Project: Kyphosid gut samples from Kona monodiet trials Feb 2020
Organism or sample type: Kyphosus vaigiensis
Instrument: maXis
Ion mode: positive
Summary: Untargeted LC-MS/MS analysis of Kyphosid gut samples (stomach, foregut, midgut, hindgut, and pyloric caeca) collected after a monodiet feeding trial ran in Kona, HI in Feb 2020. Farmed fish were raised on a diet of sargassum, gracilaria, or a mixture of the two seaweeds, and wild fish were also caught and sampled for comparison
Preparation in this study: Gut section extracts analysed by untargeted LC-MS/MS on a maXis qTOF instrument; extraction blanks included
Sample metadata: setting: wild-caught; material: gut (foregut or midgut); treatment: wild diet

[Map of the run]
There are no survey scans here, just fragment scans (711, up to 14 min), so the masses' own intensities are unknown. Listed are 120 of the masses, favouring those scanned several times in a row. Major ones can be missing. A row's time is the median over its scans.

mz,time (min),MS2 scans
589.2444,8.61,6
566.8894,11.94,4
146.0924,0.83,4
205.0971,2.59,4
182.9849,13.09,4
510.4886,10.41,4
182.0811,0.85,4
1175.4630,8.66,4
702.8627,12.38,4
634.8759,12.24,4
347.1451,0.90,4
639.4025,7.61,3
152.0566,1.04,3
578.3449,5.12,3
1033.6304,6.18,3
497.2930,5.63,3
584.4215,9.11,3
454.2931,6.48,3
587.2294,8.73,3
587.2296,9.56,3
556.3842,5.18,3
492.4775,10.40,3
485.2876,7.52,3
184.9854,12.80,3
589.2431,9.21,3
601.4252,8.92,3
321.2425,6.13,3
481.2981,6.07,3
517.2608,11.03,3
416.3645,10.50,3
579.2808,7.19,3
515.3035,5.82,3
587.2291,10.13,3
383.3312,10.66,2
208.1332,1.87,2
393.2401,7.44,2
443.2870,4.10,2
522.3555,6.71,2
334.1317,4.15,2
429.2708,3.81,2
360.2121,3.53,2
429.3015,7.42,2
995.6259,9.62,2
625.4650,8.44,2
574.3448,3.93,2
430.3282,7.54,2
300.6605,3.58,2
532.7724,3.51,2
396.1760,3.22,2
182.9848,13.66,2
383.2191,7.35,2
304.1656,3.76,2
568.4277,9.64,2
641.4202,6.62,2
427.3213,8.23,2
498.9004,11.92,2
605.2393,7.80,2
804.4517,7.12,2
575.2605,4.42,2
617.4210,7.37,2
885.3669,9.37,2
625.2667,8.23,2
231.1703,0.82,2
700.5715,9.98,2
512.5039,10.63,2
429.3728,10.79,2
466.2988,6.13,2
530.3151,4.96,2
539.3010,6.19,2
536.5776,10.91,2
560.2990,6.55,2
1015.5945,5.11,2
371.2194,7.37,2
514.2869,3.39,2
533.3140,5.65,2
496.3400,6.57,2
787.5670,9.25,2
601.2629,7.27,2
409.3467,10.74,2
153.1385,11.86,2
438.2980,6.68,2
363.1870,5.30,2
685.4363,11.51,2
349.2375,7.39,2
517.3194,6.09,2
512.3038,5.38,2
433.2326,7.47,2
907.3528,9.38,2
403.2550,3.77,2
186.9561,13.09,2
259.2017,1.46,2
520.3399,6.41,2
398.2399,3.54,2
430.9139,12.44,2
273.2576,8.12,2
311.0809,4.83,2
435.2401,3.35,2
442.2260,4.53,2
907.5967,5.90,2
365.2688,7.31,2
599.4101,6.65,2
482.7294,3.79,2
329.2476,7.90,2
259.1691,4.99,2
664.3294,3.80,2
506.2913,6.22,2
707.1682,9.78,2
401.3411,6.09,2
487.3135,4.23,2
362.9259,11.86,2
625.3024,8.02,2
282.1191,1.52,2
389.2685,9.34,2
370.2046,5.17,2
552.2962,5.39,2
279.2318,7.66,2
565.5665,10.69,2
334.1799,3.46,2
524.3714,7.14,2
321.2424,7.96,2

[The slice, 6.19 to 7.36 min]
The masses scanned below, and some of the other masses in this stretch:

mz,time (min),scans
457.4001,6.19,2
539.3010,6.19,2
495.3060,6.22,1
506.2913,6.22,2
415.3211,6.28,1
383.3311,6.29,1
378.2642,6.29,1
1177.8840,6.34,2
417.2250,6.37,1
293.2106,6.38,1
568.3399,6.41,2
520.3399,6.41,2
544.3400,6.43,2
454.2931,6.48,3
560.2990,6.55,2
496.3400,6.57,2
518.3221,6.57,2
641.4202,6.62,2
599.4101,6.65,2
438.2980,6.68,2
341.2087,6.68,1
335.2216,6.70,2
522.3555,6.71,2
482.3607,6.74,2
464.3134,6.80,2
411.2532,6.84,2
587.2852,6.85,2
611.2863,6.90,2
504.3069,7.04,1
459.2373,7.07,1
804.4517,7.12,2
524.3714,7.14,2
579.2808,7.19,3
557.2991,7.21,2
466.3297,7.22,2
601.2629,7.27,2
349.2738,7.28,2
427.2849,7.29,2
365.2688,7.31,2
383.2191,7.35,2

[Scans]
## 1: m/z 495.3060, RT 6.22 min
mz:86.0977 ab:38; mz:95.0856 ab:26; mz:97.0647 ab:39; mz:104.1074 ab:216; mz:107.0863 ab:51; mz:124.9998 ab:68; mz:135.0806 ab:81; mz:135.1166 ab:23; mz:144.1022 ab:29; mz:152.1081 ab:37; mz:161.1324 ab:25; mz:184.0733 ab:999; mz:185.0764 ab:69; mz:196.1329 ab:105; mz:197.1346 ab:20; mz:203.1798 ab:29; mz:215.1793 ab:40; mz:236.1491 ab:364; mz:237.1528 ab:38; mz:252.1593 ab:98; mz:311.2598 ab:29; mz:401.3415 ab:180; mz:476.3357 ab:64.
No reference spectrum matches. No formula scored well. Low-mass fragments fit 135.0806 C9H11O+, 104.1074 C5H14NO+. Commonly read as 104.1074 (choline), though other structures fit.

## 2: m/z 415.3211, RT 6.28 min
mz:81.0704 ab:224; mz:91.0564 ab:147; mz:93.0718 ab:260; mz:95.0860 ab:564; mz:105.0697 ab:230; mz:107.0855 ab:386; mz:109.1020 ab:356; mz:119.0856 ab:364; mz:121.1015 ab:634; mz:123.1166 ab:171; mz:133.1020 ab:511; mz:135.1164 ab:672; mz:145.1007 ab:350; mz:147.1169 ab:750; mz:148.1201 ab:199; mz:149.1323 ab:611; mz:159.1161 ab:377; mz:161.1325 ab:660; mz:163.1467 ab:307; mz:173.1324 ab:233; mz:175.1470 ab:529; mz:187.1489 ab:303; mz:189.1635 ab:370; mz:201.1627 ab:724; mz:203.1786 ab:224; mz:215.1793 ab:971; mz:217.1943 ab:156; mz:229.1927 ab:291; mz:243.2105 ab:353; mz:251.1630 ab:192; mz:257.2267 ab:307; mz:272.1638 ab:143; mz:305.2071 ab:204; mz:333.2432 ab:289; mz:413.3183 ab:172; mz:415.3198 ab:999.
The ion is C27H43O3+. Confidence 1.00. Class: Steroids and steroid derivatives.
Peak assignments:
- 81.0704 C6H9+
- 95.0860 C7H11+
- 105.0697 C8H9+
- 107.0855 C8H11+
- 109.1020 C8H13+
- 119.0856 C9H11+
- 121.1015 C9H13+
- 123.1166 C9H15+
- 133.1020 C10H13+
- 135.1164 C10H15+
- 145.1007 C11H13+
- 147.1169 C11H15+
- 149.1323 C11H17+
- 159.1161 C12H15+
- 161.1325 C12H17+
- 173.1324 C13H17+
- 187.1489 C14H19+
- 189.1635 C14H21+
- 215.1793 C16H23+
- 243.2105 C18H27+ (loss of C9H16O3)
- 257.2267 C19H29+ (loss of C8H14O3)
- 333.2432 C21H33O3+ (loss of C6H10)
- 415.3198 C27H43O3+ (precursor)

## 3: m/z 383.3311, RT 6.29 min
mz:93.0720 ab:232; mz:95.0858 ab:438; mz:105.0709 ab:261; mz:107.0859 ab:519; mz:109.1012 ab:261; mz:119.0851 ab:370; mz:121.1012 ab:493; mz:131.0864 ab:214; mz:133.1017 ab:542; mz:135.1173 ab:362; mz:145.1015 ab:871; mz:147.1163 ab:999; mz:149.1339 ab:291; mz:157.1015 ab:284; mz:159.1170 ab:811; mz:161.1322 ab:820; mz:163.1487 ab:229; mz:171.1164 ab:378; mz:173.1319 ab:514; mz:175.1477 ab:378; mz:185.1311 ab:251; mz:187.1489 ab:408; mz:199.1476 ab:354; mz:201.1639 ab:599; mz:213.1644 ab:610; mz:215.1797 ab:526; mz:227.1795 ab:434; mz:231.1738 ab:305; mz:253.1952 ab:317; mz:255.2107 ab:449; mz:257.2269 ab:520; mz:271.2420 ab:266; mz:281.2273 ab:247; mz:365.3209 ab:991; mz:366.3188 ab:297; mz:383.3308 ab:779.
The ion is C27H43O+. Confidence 1.00. Class: Steroids and steroid derivatives.
Peak assignments:
- 95.0858 C7H11+
- 105.0709 C8H9+
- 107.0859 C8H11+
- 109.1012 C8H13+
- 119.0851 C9H11+
- 121.1012 C9H13+
- 131.0864 C10H11+
- 133.1017 C10H13+
- 135.1173 C10H15+
- 145.1015 C11H13+
- 147.1163 C11H15+
- 157.1015 C12H13+
- 159.1170 C12H15+
- 161.1322 C12H17+
- 163.1487 C12H19+
- 171.1164 C13H15+
- 173.1319 C13H17+
- 175.1477 C13H19+
- 187.1489 C14H19+ (loss of C13H24O)
- 199.1476 C15H19+ (loss of C12H24O)
- 201.1639 C15H21+ (loss of C12H22O)
- 213.1644 C16H21+ (loss of C11H22O)
- 215.1797 C16H23+ (loss of C11H20O)
- 227.1795 C17H23+ (loss of C10H20O)
- 231.1738 C16H23O+ (loss of C11H20)
- 253.1952 C19H25+ (loss of C8H18O)
- 255.2107 C19H27+ (loss of C8H16O)
- 257.2269 C19H29+ (loss of C8H14O)
- 271.2420 C20H31+ (loss of C7H12O)
- 281.2273 C21H29+ (loss of C6H14O)
- 365.3209 C27H41+ (loss of H2O)
- 383.3308 C27H43O+ (precursor)

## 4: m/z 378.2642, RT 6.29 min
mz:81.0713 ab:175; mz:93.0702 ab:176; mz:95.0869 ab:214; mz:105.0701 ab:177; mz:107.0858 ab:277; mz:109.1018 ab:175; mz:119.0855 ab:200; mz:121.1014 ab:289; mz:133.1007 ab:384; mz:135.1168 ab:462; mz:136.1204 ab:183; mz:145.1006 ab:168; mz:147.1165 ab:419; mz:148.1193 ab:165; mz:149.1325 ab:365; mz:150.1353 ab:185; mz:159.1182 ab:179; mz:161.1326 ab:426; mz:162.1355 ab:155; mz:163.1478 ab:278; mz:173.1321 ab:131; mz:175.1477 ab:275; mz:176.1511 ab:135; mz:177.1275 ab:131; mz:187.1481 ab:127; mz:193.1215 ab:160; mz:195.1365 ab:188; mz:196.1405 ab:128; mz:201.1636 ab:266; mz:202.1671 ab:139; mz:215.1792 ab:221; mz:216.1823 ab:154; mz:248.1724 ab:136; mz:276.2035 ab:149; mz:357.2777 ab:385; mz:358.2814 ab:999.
C22H36NO4+; most likely C22H32O4 as [M+NH4]+. No structure assigned. Confidence 0.75.
Peak assignments:
- 93.0702 C7H9+
- 105.0701 C8H9+
- 107.0858 C8H11+
- 109.1018 C8H13+
- 119.0855 C9H11+
- 121.1014 C9H13+
- 133.1007 C10H13+
- 135.1168 C10H15+
- 145.1006 C11H13+
- 147.1165 C11H15+
- 149.1325 C11H17+
- 161.1326 C12H17+
- 163.1478 C12H19+
- 173.1321 C13H17+
- 175.1477 C13H19+
- 177.1275 C12H17O+
- 187.1481 C14H19+ (loss of C8H17NO4)
- 193.1215 C12H17O2+ (loss of C10H19NO2)
- 201.1636 C15H21+ (loss of C7H15NO4)
- 215.1792 C16H23+ (loss of C6H13NO4)

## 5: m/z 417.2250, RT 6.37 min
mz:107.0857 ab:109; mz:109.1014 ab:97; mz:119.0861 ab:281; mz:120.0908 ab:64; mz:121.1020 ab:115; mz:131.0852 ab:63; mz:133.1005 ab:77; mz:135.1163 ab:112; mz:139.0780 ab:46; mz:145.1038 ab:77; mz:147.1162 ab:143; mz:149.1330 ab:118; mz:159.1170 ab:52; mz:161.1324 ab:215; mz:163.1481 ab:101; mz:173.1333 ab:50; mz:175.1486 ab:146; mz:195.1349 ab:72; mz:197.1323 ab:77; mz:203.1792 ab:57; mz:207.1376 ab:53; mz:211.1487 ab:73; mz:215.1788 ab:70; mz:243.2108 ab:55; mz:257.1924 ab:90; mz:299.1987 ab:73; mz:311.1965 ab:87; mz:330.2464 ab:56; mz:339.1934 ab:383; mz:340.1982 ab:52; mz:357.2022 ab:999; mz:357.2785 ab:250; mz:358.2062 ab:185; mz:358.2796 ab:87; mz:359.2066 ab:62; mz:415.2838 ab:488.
C22H34NaO6+; most likely C22H34O6 as [M+Na]+. No structure assigned.

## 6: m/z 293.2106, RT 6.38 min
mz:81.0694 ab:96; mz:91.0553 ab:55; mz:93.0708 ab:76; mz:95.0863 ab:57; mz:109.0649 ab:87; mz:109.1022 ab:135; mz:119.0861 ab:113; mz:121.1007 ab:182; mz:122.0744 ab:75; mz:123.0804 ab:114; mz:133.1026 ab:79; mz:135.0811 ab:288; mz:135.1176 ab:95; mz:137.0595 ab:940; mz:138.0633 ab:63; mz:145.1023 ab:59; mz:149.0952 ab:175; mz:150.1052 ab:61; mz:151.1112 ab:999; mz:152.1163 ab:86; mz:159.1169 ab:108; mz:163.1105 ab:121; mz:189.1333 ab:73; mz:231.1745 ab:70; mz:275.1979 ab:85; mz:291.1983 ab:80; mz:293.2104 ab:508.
The ion is C18H29O3+. Confidence 1.00.
Peak assignments:
- 81.0694 C6H9+
- 91.0553 C7H7+
- 93.0708 C7H9+
- 95.0863 C7H11+ (loss of C11H18O3)
- 109.0649 C7H9O+ (loss of C11H20O2)
- 109.1022 C8H13+ (loss of C10H16O3)
- 119.0861 C9H11+ (loss of C9H18O3)
- 121.1007 C9H13+ (loss of C9H16O3)
- 123.0804 C8H11O+ (loss of C10H18O2)
- 135.0811 C9H11O+ (loss of C9H18O2)
- 135.1176 C10H15+ (loss of C8H14O3)
- 137.0595 C8H9O2+ (loss of C10H20O)
- 151.1112 C10H15O+ (loss of C8H14O2)
- 159.1169 C12H15+ (loss of C6H14O3)
- 231.1745 C16H23O+ (loss of C2H6O2)
- 293.2104 C18H29O3+ (precursor)

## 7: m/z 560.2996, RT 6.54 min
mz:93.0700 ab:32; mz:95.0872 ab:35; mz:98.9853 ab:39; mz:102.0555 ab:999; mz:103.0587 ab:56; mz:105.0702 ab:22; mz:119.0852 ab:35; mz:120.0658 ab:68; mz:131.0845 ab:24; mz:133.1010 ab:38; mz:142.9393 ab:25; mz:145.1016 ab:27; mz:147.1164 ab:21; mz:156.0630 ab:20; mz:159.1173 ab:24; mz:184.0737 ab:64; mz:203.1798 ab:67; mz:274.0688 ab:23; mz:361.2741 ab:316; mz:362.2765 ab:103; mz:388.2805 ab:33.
C27H47NO9P+; most likely C27H46NO9P as [M+H]+. No structure assigned. Confidence 0.85.
Possible structures for C27H46NO9P [M+H]+ (probability):
- CCCCCC=CCC=CCC=CCC=CCCCC(=O)OC(CO)COP(=O)(O)OCCNCC(=O)O (in silico) (0.05)
- CCCCCC=CCC=CCC=CCC=CCCCC(=O)OC(CO)COP(=O)(O)OCC(N)C(=O)OC (in silico) (0.05)
- not listed (0.90)
Peak assignments:
- 102.0555 C4H8NO2+
- 120.0658 C4H10NO3+
- 184.0737 C5H15NO4P+
- 203.1798 C15H23+
- 361.2741 C23H37O3+ (loss of C4H10NO6P)

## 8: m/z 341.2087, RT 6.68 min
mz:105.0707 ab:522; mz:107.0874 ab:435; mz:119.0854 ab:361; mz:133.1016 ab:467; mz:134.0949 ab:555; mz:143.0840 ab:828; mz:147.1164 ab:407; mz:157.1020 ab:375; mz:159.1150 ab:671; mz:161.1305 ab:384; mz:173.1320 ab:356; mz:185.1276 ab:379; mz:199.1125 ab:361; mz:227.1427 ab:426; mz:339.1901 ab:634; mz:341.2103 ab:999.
C20H30NaO3+; most likely C20H30O3 as [M+Na]+. No structure assigned. Confidence 0.98. Class: Prenol lipids.
Possible structures for C20H30O3 [M+Na]+ (probability):
- Steviol, C=C1CC23CCC4C(C)(C(=O)O)CCCC4(C)C2CCC1(O)C3 (0.27)
- 7alpha-Hydroxykaur-16-en-19-oic acid, C=C1CC23CC1CCC2C1(C)CCCC(C)(C(=O)O)C1CC3O (0.06)
- not listed (0.67)
Peak assignments:
- 105.0707 C8H9+
- 119.0854 C9H11+
- 133.1016 C10H13+
- 147.1164 C11H15+ (loss of C9H15NaO3)
- 157.1020 C12H13+ (loss of C8H17NaO3)
- 173.1320 C13H17+ (loss of C7H13NaO3)
- 199.1125 C14H15O+
- 227.1427 C16H19O+
- 341.2103 C20H30NaO3+ (precursor)

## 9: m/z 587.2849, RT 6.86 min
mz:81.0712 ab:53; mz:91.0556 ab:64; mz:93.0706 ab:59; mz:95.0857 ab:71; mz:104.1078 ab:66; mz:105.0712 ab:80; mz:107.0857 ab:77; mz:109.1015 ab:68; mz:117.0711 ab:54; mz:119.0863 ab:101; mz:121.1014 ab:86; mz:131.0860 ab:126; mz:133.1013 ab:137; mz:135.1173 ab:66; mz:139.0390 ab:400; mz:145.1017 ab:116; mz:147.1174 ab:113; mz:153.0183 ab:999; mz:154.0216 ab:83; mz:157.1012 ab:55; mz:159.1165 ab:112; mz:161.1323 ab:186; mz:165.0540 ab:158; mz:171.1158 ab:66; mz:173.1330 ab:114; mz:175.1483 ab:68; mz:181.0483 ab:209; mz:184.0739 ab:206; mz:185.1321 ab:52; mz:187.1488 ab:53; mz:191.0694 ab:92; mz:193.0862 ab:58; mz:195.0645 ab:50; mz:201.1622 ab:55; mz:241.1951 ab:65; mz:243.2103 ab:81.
The ion is C32H43O10+. Confidence 0.92.
Peak assignments:
- 93.0706 C7H9+
- 95.0857 C7H11+
- 107.0857 C8H11+
- 109.1015 C8H13+
- 119.0863 C9H11+
- 121.1014 C9H13+
- 131.0860 C10H11+
- 133.1013 C10H13+
- 135.1173 C10H15+
- 139.0390 C7H7O3+
- 145.1017 C11H13+
- 147.1174 C11H15+
- 153.0183 C7H5O4+
- 157.1012 C12H13+
- 159.1165 C12H15+
- 161.1323 C12H17+
- 165.0540 C9H9O3+
- 173.1330 C13H17+
- 175.1483 C13H19+
- 185.1321 C14H17+
- 187.1488 C14H19+
- 193.0862 C11H13O3+
- 195.0645 C10H11O4+
- 241.1951 C18H25+
- 243.2103 C18H27+

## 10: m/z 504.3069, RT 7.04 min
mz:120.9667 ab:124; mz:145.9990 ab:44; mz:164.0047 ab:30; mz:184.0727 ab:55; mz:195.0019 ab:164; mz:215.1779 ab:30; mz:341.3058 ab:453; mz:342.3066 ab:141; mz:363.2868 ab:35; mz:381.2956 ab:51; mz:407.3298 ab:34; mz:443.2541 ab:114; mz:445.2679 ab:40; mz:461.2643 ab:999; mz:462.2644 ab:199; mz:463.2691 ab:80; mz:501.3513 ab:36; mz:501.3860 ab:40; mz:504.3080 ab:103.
Lipid LPE 18:0 (C23H48NO7P, [M+Na]+), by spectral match. Belongs to lysophosphatidylethanolamine.
Peak assignments:
- 341.3058 C21H41O3+ (loss of C2H7NNaO4P)
- 363.2868 C21H40NaO3+ (loss of C2H8NO4P)
- 443.2541 C21H41NaO6P+ (loss of C2H7NO)
- 445.2679 C21H43NaO6P+ (loss of C2H5NO)
- 461.2643 C21H43NaO7P+ (loss of C2H5N)
- 504.3080 C23H48NNaO7P+ (precursor)

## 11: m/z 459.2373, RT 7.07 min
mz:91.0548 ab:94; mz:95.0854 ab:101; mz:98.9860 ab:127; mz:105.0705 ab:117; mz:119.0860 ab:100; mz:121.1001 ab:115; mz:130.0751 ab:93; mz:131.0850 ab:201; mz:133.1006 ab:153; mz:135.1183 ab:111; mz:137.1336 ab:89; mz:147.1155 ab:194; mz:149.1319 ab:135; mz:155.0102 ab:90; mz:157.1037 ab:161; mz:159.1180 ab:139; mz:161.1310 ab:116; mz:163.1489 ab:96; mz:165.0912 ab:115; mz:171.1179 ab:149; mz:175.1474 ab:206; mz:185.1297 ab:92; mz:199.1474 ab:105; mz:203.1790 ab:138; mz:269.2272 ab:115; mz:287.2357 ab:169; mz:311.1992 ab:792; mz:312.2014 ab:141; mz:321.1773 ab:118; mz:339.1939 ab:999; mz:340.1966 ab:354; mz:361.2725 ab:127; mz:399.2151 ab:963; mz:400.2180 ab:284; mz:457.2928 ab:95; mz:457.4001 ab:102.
The ion is C26H35O7+.

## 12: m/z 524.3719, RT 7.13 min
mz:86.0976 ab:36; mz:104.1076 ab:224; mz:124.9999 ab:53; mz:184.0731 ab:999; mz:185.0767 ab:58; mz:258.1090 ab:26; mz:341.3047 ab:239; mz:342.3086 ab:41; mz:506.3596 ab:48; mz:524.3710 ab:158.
Fragments are those of a lysophosphatidylcholine. Mass fits LPC 18:0, C26H54NO7P, as [M+H]+. Branching and the place of the chain on the backbone are not determined.
Peak assignments:
- 104.1076 C5H14NO+
- 124.9999 C2H6O4P+
- 184.0731 C5H15NO4P+
- 341.3047 C21H41O3+ (loss of C5H14NO4P)
- 506.3596 C26H53NO6P+ (loss of H2O)
- 524.3710 C26H55NO7P+ (precursor)

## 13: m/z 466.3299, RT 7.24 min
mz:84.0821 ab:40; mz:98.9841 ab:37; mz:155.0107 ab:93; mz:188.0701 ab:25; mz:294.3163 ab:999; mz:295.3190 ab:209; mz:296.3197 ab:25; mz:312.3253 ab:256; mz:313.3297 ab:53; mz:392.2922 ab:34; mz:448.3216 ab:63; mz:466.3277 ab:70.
C23H49NO6P+; most likely C23H48NO6P as [M+H]+. No structure assigned. Confidence 0.98. Class: Glycerophospholipids.
Possible structures for C23H48NO6P [M+H]+ (probability):
- CCCCCCCCC=CCCCCCCCCNCCOP(=O)(O)OCC(O)CO (in silico) (0.09)
- not listed (0.91)
Peak assignments:
- 155.0107 C3H8O5P+
- 294.3163 C20H40N+ (loss of C3H9O6P)
- 466.3277 C23H49NO6P+ (precursor)

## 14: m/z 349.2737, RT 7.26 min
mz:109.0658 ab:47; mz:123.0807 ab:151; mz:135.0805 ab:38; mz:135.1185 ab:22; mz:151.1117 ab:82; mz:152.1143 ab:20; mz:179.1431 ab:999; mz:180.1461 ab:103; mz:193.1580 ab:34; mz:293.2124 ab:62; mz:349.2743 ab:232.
C22H37O3+; most likely C22H36O3 as [M+H]+. No structure assigned. Confidence 0.95.
Possible structures for C22H36O3 [M+H]+ (probability):
- 12,15-Epoxy-13,14-dimethyleicosa-10,12,14-trienoic acid, CCCCCc1oc(C=CCCCCCCCCC(=O)O)c(C)c1C (0.50)
- 10-(4-octylfuran-3-yl)dec-8-enoic acid, CCCCCCCCc1cocc1CC=CCCCCCCC(=O)O (0.04)
- not listed (0.46)
Peak assignments:
- 109.0658 C7H9O+
- 123.0807 C8H11O+
- 151.1117 C10H15O+ (loss of C12H22O2)
- 179.1431 C12H19O+ (loss of C10H18O2)
- 293.2124 C18H29O3+ (loss of C4H8)
- 349.2743 C22H37O3+ (precursor)

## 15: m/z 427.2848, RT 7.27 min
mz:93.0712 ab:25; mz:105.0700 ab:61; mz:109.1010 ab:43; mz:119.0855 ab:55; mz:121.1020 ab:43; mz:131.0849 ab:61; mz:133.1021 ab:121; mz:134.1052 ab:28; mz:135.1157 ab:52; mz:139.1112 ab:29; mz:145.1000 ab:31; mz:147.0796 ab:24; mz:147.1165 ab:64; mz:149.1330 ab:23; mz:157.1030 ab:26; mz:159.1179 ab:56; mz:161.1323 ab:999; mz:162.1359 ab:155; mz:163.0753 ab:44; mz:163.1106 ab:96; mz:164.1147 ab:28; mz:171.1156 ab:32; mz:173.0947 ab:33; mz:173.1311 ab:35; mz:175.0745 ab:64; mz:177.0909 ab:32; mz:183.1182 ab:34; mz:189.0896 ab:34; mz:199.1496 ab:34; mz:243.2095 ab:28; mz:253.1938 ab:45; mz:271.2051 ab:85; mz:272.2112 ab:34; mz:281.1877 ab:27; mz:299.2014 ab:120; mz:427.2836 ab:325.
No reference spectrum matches. No formula scored well. Low-mass fragments fit 161.1323 C12H17+, 147.1165 C11H15+, 119.0855 C9H11+, 105.0700 C8H9+.

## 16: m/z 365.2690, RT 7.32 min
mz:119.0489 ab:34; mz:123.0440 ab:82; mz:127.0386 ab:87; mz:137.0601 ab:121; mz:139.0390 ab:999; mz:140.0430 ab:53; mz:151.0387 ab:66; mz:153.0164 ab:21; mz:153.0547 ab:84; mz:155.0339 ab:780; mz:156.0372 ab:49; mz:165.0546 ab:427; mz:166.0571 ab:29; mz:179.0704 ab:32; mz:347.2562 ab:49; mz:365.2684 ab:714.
The ion is C22H37O4+. Confidence 1.00. Class: Organooxygen compounds.
Peak assignments:
- 123.0440 C7H7O2+
- 127.0386 C6H7O3+
- 137.0601 C8H9O2+
- 139.0390 C7H7O3+
- 151.0387 C8H7O3+
- 153.0547 C8H9O3+
- 155.0339 C7H7O4+
- 165.0546 C9H9O3+
- 365.2684 C22H37O4+ (precursor)

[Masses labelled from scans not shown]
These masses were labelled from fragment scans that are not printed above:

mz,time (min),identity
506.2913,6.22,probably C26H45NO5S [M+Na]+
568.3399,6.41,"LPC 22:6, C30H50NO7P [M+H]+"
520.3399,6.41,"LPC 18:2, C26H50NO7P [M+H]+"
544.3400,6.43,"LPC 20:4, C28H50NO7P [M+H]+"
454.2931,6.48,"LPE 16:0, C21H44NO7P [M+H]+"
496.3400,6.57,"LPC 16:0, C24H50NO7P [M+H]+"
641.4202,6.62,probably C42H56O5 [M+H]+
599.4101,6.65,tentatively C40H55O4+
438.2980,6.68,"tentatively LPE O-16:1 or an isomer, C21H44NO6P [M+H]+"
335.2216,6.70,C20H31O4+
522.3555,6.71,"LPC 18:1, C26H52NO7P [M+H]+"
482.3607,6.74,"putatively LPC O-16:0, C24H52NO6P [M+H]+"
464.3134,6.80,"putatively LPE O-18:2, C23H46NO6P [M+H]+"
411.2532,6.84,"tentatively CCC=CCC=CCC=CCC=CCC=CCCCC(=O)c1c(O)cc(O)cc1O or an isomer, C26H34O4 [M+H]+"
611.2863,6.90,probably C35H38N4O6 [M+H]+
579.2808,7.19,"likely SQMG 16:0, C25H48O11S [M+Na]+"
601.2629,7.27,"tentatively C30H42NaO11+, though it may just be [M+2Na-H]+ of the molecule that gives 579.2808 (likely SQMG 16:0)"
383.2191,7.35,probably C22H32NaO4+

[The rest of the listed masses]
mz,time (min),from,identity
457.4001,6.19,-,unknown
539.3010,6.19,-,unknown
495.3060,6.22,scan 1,unknown
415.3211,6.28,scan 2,C27H43O3+
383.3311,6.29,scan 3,C27H43O+
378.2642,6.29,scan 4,probably C22H32O4 [M+NH4]+
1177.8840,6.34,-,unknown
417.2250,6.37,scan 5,probably C22H34O6 [M+Na]+
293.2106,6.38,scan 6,C18H29O3+
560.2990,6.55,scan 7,probably C27H46NO9P [M+H]+
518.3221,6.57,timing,probably [M+Na]+ of the molecule that gives 496.3400 (LPC 16:0)
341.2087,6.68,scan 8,probably C20H30O3 [M+Na]+
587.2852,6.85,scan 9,C32H43O10+
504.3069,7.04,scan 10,"putatively LPE 18:0, C23H48NO7P [M+Na]+"
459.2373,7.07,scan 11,probably C26H35O7+
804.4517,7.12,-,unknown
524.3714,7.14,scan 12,"LPC 18:0, C26H54NO7P [M+H]+"
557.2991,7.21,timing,probably [M+H]+ of the molecule that gives 579.2808 (likely SQMG 16:0)
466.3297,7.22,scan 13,probably C23H48NO6P [M+H]+
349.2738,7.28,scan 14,probably C22H36O3 [M+H]+
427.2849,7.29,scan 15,unknown
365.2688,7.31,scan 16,C22H37O4+

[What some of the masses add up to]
- At 6.57 min, 2 masses probably come from one molecule, LPC 16:0 (C24H50NO7P): 496.3400 [M+H]+ and 518.3221 [M+Na]+.
- At 7.19 min, 2 masses probably come from one molecule, likely SQMG 16:0 (C25H48O11S): 579.2808 [M+Na]+ and 557.2991 [M+H]+.